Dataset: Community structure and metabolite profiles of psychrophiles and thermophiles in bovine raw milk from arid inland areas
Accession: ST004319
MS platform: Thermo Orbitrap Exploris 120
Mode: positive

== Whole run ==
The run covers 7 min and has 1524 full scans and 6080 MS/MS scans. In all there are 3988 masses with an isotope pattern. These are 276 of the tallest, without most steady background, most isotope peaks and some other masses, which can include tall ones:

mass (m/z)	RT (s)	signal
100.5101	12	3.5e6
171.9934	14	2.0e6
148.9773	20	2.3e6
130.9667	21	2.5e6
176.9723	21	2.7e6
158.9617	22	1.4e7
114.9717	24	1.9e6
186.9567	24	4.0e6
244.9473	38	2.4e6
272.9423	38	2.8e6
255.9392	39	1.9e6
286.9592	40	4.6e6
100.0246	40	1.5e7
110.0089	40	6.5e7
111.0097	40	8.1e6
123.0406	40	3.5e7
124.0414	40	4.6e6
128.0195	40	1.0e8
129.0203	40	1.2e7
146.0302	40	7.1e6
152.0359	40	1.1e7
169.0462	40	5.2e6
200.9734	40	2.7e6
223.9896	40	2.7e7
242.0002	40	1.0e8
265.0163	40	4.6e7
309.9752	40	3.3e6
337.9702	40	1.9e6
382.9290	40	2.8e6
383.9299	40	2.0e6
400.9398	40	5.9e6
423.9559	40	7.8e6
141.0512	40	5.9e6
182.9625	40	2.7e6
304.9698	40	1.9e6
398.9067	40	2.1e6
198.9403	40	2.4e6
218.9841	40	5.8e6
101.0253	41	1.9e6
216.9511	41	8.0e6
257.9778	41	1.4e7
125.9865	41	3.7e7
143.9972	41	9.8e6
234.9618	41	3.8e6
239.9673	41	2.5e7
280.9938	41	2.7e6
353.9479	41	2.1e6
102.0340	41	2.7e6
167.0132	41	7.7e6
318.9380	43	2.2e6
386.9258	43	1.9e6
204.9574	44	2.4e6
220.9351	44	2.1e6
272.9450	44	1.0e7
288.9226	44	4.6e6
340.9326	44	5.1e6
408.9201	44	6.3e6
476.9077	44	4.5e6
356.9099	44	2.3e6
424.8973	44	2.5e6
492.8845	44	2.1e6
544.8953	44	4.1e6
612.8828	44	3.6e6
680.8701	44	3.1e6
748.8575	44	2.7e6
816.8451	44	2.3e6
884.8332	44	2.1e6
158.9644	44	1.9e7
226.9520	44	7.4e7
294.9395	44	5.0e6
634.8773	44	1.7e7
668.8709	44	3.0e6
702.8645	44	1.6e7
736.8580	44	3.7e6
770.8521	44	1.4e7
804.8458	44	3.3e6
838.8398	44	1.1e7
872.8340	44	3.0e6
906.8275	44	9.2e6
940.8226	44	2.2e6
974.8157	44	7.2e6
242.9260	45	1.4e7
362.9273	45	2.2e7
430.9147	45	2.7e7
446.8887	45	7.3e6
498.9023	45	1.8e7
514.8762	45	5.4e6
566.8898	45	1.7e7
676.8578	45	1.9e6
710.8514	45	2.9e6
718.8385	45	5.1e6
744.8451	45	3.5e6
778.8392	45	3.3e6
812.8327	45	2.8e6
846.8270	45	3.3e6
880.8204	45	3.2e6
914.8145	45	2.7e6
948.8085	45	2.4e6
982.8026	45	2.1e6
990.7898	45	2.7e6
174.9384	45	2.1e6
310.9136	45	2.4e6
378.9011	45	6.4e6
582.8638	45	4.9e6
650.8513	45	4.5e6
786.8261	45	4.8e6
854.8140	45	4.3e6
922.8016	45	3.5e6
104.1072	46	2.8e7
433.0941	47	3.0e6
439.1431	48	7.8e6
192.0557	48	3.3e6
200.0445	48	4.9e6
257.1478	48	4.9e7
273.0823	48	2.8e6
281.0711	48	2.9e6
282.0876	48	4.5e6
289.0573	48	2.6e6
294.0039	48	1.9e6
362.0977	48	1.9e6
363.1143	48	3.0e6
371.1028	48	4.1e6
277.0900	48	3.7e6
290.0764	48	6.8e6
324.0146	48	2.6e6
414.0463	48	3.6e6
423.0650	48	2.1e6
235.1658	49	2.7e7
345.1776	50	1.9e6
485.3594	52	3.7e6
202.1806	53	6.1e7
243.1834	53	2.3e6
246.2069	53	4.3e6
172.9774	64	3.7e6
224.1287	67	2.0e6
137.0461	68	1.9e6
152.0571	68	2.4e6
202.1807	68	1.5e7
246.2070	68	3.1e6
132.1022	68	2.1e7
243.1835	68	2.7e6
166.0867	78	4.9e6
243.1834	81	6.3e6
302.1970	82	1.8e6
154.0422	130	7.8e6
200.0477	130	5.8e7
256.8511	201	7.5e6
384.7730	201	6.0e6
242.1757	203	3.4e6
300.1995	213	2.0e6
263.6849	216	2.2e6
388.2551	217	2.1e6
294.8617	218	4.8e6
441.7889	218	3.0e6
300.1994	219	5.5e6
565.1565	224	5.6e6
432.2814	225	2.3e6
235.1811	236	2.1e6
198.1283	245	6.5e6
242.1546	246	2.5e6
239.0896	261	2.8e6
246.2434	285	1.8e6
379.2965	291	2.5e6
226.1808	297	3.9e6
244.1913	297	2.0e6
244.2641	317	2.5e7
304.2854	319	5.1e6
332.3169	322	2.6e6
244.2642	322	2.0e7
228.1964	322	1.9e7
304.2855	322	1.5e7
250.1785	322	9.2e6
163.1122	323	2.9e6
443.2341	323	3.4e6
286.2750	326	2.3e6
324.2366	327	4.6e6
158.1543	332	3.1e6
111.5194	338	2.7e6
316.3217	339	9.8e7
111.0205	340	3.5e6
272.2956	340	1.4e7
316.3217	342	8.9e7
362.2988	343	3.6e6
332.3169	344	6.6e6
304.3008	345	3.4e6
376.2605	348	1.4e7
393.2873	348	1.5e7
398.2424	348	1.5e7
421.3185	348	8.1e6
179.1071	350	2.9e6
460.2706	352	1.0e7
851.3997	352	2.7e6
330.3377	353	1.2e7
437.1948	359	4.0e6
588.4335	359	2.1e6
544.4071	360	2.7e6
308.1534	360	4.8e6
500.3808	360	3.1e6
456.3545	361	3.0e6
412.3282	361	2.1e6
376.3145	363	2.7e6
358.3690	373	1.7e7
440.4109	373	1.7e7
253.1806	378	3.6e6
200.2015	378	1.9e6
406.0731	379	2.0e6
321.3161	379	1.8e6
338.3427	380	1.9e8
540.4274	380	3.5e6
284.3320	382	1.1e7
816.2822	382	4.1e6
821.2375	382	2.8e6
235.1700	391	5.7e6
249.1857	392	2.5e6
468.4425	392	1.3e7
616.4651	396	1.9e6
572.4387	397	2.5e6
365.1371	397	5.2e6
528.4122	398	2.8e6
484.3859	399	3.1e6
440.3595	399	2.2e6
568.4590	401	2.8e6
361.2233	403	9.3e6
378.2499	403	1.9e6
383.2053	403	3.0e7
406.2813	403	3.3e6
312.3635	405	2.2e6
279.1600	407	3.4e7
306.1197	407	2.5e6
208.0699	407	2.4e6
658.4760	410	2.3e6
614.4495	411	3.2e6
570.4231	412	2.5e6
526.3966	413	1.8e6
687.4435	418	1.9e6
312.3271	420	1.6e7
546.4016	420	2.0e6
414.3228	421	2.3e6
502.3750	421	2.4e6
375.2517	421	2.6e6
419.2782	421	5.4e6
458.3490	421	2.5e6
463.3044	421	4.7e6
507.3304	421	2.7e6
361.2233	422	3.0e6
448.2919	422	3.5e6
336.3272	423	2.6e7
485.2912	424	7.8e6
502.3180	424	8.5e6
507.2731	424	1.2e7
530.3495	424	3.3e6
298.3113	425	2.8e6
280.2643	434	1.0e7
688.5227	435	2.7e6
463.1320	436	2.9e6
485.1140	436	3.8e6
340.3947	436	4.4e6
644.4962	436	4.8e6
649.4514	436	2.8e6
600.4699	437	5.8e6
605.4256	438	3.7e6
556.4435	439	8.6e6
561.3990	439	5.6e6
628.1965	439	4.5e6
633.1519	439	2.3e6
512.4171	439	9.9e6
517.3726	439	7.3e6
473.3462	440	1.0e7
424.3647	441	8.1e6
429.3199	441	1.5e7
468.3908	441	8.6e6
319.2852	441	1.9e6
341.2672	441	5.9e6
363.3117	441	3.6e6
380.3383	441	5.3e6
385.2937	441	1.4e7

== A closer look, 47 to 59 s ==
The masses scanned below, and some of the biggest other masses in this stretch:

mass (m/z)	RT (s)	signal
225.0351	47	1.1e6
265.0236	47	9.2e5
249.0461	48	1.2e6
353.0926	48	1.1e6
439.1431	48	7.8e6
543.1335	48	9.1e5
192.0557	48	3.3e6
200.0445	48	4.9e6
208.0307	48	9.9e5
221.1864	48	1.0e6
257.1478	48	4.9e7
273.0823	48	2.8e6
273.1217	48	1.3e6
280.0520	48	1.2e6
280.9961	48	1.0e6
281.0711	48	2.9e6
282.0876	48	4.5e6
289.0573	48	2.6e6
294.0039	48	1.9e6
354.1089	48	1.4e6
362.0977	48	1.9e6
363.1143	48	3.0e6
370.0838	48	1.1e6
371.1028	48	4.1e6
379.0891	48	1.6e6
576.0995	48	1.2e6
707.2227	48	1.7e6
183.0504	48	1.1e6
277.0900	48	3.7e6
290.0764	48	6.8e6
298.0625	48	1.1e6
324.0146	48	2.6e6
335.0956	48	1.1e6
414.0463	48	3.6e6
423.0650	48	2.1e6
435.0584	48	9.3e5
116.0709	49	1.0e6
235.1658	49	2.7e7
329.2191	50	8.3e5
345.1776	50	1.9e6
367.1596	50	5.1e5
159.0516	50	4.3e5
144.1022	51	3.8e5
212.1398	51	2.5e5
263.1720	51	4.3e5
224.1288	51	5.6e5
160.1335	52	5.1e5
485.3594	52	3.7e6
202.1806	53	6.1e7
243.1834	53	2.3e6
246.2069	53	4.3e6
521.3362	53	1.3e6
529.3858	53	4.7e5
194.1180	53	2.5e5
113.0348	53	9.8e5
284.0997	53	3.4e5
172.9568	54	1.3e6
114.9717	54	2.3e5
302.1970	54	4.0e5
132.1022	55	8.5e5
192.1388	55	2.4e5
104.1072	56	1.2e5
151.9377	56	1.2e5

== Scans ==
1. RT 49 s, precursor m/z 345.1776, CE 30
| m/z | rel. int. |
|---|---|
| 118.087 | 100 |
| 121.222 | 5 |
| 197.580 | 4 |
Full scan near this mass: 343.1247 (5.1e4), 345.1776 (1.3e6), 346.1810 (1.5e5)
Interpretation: Best ion formula, uncertain: C14H25N4O6+. This scan alone may not settle the call.
Peak formulas, by exact mass:
118.087 C5H12NO2+

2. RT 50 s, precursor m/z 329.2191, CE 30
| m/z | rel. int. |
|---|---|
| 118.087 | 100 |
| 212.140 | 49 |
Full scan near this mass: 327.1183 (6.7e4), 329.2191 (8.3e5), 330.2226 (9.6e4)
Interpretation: Candidate ion formulas, none certain: C15H29N4O4+ 0.74. The first would be C15H28N4O4 as [M+H]+. Under C15H29N4O4+: fragment formulas: 212.140 C10H18N3O2+, 118.087 C5H12NO2+. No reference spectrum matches.

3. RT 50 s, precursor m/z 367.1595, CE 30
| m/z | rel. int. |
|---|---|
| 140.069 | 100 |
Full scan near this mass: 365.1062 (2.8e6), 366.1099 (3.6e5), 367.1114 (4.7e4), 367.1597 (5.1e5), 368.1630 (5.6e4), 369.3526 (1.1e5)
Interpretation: Best ion formula, uncertain: C14H24N4NaO6+. Another ion of the same compound would help confirm this.
Peak formulas, by exact mass:
140.069 C5H11NNaO2+

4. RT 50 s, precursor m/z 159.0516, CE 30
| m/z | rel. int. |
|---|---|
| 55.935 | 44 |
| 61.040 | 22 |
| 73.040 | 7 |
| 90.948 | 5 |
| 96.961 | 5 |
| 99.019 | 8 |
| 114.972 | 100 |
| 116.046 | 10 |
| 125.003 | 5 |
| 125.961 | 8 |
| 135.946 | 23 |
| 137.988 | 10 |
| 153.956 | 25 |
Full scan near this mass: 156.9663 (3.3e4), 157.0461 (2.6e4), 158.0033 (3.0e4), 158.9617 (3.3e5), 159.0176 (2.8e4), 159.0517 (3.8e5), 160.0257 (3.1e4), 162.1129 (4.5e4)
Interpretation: Best ion formula, uncertain: C4H7N4O3+. Much of the strong signal is not assigned to this ion.

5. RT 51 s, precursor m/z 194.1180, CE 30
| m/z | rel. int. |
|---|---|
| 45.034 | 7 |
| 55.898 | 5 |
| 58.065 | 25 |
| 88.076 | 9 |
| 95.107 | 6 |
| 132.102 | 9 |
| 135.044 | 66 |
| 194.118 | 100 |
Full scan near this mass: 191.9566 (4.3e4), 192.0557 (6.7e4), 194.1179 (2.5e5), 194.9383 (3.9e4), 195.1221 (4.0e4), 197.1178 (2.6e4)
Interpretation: Ion formula C11H16NO2+; adduct and structure open.
Ranked candidates for C11H15NO2 [M+H]+:
1,3-Benzodioxolylbutanamine, CCC(N)Cc1ccc2c(c1)OCO2 (0.12)
none of these (0.88)
Peak formulas, by exact mass:
45.034 C2H5O+
58.065 C3H8N+
88.076 C4H10NO+
135.044 C8H7O2+
194.118 C11H16NO2+ (precursor)

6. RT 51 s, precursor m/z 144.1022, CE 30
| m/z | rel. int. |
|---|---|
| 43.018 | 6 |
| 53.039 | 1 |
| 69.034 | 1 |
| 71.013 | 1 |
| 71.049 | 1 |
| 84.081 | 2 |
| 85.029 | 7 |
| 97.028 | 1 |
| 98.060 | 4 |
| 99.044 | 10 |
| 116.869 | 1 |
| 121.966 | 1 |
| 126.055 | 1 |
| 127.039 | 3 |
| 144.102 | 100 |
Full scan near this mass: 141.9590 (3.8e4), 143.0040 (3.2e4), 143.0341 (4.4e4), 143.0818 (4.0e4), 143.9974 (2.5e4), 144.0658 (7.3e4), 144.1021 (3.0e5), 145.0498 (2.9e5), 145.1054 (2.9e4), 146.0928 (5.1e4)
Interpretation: Ion formula C7H14NO2+; adduct and structure open.
Peak formulas, by exact mass:
43.018 C2H3O+
53.039 C4H5+
69.034 C4H5O+
71.013 C3H3O2+
71.049 C4H7O+
84.081 C5H10N+
85.029 C4H5O2+
98.060 C5H8NO+
99.044 C5H7O2+
144.102 C7H14NO2+ (precursor)

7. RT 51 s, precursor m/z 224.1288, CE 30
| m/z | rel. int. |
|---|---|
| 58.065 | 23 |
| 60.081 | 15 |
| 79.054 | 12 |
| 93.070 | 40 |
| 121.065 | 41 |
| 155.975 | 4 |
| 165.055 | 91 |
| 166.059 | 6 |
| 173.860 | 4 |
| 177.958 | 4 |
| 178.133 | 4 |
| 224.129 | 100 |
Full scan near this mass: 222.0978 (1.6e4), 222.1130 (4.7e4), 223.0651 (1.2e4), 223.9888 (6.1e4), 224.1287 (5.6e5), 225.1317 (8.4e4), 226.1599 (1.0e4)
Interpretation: Ion formula C12H18NO3+; adduct and structure open.
Peak formulas, by exact mass:
58.065 C3H8N+
60.081 C3H10N+
79.054 C6H7+
93.070 C7H9+
121.065 C8H9O+
165.055 C9H9O3+
224.129 C12H18NO3+ (precursor)

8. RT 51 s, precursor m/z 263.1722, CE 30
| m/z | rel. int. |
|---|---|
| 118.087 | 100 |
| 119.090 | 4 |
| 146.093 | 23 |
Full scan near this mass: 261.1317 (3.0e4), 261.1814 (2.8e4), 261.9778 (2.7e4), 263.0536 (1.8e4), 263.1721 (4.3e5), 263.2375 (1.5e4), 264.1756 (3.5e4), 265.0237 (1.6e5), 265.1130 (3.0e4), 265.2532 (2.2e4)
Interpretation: Candidate ion formulas, none certain: C10H23N4O4+ 0.74. The first would be C10H22N4O4 as [M+H]+. Under C10H23N4O4+: fragments: 146.093 C5H12N3O2+, 118.087 C5H12NO2+. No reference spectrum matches.

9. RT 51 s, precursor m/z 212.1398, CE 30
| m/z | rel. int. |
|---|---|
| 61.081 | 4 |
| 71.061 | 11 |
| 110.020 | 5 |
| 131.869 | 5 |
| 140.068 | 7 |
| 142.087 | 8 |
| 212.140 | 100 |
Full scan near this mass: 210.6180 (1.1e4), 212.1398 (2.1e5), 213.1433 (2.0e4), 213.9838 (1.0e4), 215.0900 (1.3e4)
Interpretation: Ion formula C10H18N3O2+; adduct and structure open. This scan alone may not settle the call.

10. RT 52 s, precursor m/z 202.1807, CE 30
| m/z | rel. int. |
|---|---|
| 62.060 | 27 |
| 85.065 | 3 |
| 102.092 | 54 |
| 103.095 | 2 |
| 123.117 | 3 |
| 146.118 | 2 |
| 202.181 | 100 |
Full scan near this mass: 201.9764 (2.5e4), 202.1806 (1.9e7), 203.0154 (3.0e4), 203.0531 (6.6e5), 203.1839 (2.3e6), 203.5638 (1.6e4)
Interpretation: Ion formula C11H24NO2+; adduct and structure open. Likely class: Piperidines.
Peak formulas, by exact mass:
62.060 C2H8NO+
85.065 C5H9O+
102.092 C5H12NO+
123.117 C9H15+
146.118 C7H16NO2+
202.181 C11H24NO2+ (precursor)

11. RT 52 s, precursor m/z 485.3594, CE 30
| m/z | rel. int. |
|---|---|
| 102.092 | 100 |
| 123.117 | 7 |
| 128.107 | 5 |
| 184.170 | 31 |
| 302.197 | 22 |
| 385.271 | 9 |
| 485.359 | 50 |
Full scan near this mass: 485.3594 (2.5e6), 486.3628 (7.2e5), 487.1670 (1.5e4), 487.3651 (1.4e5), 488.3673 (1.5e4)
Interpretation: C26H49N2O6+; most likely C26H48N2O6 as [M+H]+. No structure assigned.
Ranked candidates for C26H48N2O6 [M+H]+:
CC1(C)CC(OC(=O)CCC(=O)OC2CC(C)(C)N(CCO)C(C)(C)C2)CC(C)(C)N1CCO (0.49)
CCON1C(C)(C)CC(OC(=O)CCC(=O)OC2CC(C)(C)N(OCC)C(C)(C)C2)CC1(C)C (0.05)
none of these (0.46)
Peak formulas, by exact mass:
102.092 C5H12NO+
123.117 C9H15+
128.107 C7H14NO+
184.170 C11H22NO+
302.197 C15H28NO5+
385.271 C20H37N2O5+
485.359 C26H49N2O6+ (precursor)

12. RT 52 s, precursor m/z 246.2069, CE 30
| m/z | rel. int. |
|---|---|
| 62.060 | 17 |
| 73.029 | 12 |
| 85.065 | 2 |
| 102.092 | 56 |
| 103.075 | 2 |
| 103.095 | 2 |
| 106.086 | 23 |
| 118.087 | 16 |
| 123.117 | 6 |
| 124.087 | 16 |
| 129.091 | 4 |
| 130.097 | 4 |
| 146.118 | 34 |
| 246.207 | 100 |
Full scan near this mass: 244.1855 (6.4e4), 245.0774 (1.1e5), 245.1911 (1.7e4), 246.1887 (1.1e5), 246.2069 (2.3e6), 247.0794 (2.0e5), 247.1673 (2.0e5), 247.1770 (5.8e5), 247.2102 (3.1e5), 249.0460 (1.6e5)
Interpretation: C13H28NO3+; most likely C13H27NO3 as [M+H]+. No structure assigned.
Ranked candidates for C13H27NO3 [M+H]+:
CC1(C)CC(O)CC(C)(C)N1CCOCCO (in silico) (0.18)
CC1(C)CC(OCCO)CC(C)(C)N1CCO (0.05)
CC(C)(O)CON1C(C)(C)CC(O)CC1(C)C (0.03)
none of these (0.74)
Peak formulas, by exact mass:
62.060 C2H8NO+
73.029 C3H5O2+
85.065 C5H9O+
102.092 C5H12NO+
103.075 C5H11O2+
106.086 C4H12NO2+
118.087 C5H12NO2+
123.117 C9H15+
129.091 C7H13O2+
146.118 C7H16NO2+
246.207 C13H28NO3+ (precursor)

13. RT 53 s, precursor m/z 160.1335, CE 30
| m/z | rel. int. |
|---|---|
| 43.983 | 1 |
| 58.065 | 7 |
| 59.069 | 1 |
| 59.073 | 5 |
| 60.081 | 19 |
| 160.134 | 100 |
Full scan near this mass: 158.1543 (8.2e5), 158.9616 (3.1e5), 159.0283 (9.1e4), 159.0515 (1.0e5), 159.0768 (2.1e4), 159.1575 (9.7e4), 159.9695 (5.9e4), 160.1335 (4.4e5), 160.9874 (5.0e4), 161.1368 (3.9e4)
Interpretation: Ion formula C8H18NO2+; adduct and structure open.
Peak formulas, by exact mass:
58.065 C3H8N+
60.081 C3H10N+
160.134 C8H18NO2+ (precursor)

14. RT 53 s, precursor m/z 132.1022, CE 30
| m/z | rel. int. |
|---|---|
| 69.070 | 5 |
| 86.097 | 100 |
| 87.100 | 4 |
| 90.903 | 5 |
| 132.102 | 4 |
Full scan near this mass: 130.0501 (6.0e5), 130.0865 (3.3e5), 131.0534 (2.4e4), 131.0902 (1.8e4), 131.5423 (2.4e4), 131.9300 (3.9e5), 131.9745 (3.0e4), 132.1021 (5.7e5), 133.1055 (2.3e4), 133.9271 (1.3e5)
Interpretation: C6H14NO2+; most likely C6H13NO2 as [M+H]+. No structure assigned. Likely class: Carboxylic acids and derivatives.
Peak formulas, by exact mass:
69.070 C5H9+
86.097 C5H12N+
132.102 C6H14NO2+ (precursor)

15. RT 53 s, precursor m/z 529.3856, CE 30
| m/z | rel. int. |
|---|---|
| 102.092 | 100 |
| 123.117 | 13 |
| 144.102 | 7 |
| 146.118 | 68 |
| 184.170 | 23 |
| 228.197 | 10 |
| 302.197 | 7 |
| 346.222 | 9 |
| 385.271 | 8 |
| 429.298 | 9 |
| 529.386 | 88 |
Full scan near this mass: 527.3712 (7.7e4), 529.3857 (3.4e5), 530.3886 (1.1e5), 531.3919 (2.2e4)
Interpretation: Ion formula C28H53N2O7+; adduct and structure open.
Peak formulas, by exact mass:
102.092 C5H12NO+
123.117 C9H15+
144.102 C7H14NO2+
146.118 C7H16NO2+
184.170 C11H22NO+
228.197 C13H26NO2+
302.197 C15H28NO5+
346.222 C17H32NO6+
385.271 C20H37N2O5+
429.298 C22H41N2O6+
529.386 C28H53N2O7+ (precursor)

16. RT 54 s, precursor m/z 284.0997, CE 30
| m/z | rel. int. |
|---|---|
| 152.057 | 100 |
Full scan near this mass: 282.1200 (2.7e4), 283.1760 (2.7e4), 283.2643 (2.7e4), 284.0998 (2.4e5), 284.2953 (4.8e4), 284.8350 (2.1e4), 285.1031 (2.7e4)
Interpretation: C10H14N5O5+; most likely C10H13N5O5 as [M+H]+. No structure assigned.
Ranked candidates for C10H13N5O5 [M+H]+:
Guanosine, Nc1nc2c(ncn2C2OC(CO)C(O)C2O)c(=O)[nH]1 (0.41)
none of these (0.59)
Peak formulas, by exact mass:
152.057 C5H6N5O+

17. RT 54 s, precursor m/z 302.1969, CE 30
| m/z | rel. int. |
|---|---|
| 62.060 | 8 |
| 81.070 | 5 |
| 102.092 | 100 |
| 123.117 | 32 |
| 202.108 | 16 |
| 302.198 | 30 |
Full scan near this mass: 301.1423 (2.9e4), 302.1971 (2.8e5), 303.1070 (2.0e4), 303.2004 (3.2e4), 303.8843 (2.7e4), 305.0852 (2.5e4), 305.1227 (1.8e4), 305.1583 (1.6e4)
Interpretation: Ion formula C15H28NO5+; adduct and structure open.
Peak formulas, by exact mass:
62.060 C2H8NO+
81.070 C6H9+
102.092 C5H12NO+
123.117 C9H15+
202.108 C9H16NO4+
302.198 C15H28NO5+ (precursor)

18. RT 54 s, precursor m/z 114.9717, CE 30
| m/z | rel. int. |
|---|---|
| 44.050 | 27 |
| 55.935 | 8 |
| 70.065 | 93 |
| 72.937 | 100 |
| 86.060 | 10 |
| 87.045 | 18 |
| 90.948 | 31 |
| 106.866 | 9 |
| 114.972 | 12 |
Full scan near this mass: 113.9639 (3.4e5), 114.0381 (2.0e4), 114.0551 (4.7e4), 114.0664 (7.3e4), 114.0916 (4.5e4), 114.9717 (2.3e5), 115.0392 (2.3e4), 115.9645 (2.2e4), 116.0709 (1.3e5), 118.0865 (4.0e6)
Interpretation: Likely iron adduct ion: FeC2H5NO+.

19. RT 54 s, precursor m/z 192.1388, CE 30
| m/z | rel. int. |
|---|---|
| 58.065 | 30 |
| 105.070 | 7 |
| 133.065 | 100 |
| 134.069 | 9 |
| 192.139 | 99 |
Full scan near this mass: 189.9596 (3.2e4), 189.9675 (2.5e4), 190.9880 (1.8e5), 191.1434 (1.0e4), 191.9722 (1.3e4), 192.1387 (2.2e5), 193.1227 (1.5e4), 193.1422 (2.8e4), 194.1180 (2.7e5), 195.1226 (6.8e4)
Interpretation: Ion formula C12H18NO+; adduct and structure open.
Peak formulas, by exact mass:
58.065 C3H8N+
105.070 C8H9+
133.065 C9H9O+
192.139 C12H18NO+ (precursor)

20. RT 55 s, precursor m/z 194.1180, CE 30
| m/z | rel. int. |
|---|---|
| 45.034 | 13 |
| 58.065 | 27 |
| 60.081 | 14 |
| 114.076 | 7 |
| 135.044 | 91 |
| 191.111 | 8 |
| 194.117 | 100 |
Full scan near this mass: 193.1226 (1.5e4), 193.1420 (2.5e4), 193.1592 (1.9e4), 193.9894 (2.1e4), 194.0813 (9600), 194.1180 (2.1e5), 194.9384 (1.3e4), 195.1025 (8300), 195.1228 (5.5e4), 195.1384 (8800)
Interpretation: Ion formula C11H16NO2+; adduct and structure open.
Ranked candidates for C11H16NO2 [M]+:
C[N+](C)(C)Cc1ccccc1C(=O)O (in silico) (0.13)
(4-carboxyphenyl)methyl-trimethylazanium, C[N+](C)(C)Cc1ccc(C(=O)O)cc1 (0.04)
C[N+](C)(C)CC(=O)c1ccc(O)cc1 (in silico) (0.04)
none of these (0.79)
Peak formulas, by exact mass:
45.034 C2H5O+
58.065 C3H8N+
60.081 C3H10N+
135.044 C8H7O2+
194.117 C11H16NO2+ (precursor)

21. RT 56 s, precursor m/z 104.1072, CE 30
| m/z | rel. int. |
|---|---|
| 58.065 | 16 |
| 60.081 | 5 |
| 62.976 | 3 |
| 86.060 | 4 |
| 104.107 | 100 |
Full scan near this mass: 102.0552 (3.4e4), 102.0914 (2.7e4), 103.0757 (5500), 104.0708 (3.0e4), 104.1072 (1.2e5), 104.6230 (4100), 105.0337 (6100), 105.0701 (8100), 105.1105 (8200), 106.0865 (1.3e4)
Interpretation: Ion formula C5H14NO+; adduct and structure open.
Peak formulas, by exact mass:
58.065 C3H8N+
60.081 C3H10N+
104.107 C5H14NO+ (precursor)

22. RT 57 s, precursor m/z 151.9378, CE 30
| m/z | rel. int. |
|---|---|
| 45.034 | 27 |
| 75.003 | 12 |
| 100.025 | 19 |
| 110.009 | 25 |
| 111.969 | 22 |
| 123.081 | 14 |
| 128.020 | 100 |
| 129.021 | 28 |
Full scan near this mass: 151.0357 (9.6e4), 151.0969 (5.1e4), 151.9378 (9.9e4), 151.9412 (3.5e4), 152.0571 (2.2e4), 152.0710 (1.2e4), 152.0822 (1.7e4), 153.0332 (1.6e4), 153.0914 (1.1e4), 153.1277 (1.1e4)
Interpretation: No confident formula. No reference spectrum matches. The spectrum may be mixed.

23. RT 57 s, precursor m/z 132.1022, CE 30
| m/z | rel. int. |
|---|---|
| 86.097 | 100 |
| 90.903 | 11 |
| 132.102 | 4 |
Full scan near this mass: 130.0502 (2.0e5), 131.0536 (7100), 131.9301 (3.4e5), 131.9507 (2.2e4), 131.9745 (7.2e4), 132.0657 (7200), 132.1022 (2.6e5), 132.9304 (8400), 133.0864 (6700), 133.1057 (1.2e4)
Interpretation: C6H14NO2+; most likely C6H13NO2 as [M+H]+. No structure assigned. Likely class: Carboxylic acids and derivatives.
Ranked candidates for C6H13NO2 [M+H]+:
2-(propylamino)propanoic acid, CCCNC(C)C(=O)O (0.05)
Leucine, CC(C)CC(N)C(=O)O (0.05)
none of these (0.90)
Peak formulas, by exact mass:
86.097 C5H12N+
132.102 C6H14NO2+ (precursor)

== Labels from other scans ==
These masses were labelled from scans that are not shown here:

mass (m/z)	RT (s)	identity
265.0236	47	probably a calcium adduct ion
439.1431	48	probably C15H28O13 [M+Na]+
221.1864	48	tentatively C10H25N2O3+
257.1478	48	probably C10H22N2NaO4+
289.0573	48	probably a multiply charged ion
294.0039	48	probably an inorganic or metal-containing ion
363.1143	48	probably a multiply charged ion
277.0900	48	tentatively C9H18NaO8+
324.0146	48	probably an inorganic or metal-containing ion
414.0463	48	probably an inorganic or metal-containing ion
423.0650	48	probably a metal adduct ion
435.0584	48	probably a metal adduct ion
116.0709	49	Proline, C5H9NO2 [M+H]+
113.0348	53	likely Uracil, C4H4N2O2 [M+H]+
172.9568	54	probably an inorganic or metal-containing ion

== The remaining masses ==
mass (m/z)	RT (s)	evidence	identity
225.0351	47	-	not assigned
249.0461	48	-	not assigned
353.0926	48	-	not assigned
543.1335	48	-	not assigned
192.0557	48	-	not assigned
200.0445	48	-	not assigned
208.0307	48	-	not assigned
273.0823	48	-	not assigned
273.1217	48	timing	probably [M+K]+ of the molecule that gives 257.1478 (C10H22N2O4)
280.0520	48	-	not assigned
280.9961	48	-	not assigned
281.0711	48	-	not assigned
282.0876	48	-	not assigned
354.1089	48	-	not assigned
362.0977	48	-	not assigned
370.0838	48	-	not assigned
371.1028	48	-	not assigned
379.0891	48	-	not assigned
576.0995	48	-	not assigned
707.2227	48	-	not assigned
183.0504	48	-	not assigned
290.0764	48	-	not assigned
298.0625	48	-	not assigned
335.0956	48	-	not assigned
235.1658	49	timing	probably [M+H]+ of the molecule that gives 257.1478 (C10H22N2O4)
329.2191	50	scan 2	not assigned
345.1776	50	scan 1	tentatively C14H25N4O6+
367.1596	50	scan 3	tentatively C14H24N4NaO6+
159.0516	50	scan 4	tentatively C4H7N4O3+ (the spectrum may be mixed)
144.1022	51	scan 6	C7H14NO2+
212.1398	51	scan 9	probably C10H18N3O2+
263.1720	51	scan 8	not assigned
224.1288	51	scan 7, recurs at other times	C12H18NO3+ (perhaps background, or a peak's tail)
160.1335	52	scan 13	C8H18NO2+
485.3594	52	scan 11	probably C26H48N2O6 [M+H]+
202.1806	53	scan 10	C11H24NO2+
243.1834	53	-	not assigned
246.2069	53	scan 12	probably C13H27NO3 [M+H]+
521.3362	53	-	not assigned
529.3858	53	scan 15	C28H53N2O7+
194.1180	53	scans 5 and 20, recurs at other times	C11H16NO2+ (perhaps background, or a peak's tail)
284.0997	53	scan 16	probably C10H13N5O5 [M+H]+
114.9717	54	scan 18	probably an iron adduct ion
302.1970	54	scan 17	C15H28NO5+
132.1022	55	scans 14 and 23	probably C6H13NO2 [M+H]+
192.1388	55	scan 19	C12H18NO+
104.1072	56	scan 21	C5H14NO+
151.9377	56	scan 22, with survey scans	probably an isotope peak of 149.9407

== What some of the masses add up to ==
- At 48 s, 3 masses probably come from one molecule, C10H22N2O4: 257.1478 [M+Na]+, 235.1658 [M+H]+ and 273.1217 [M+K]+.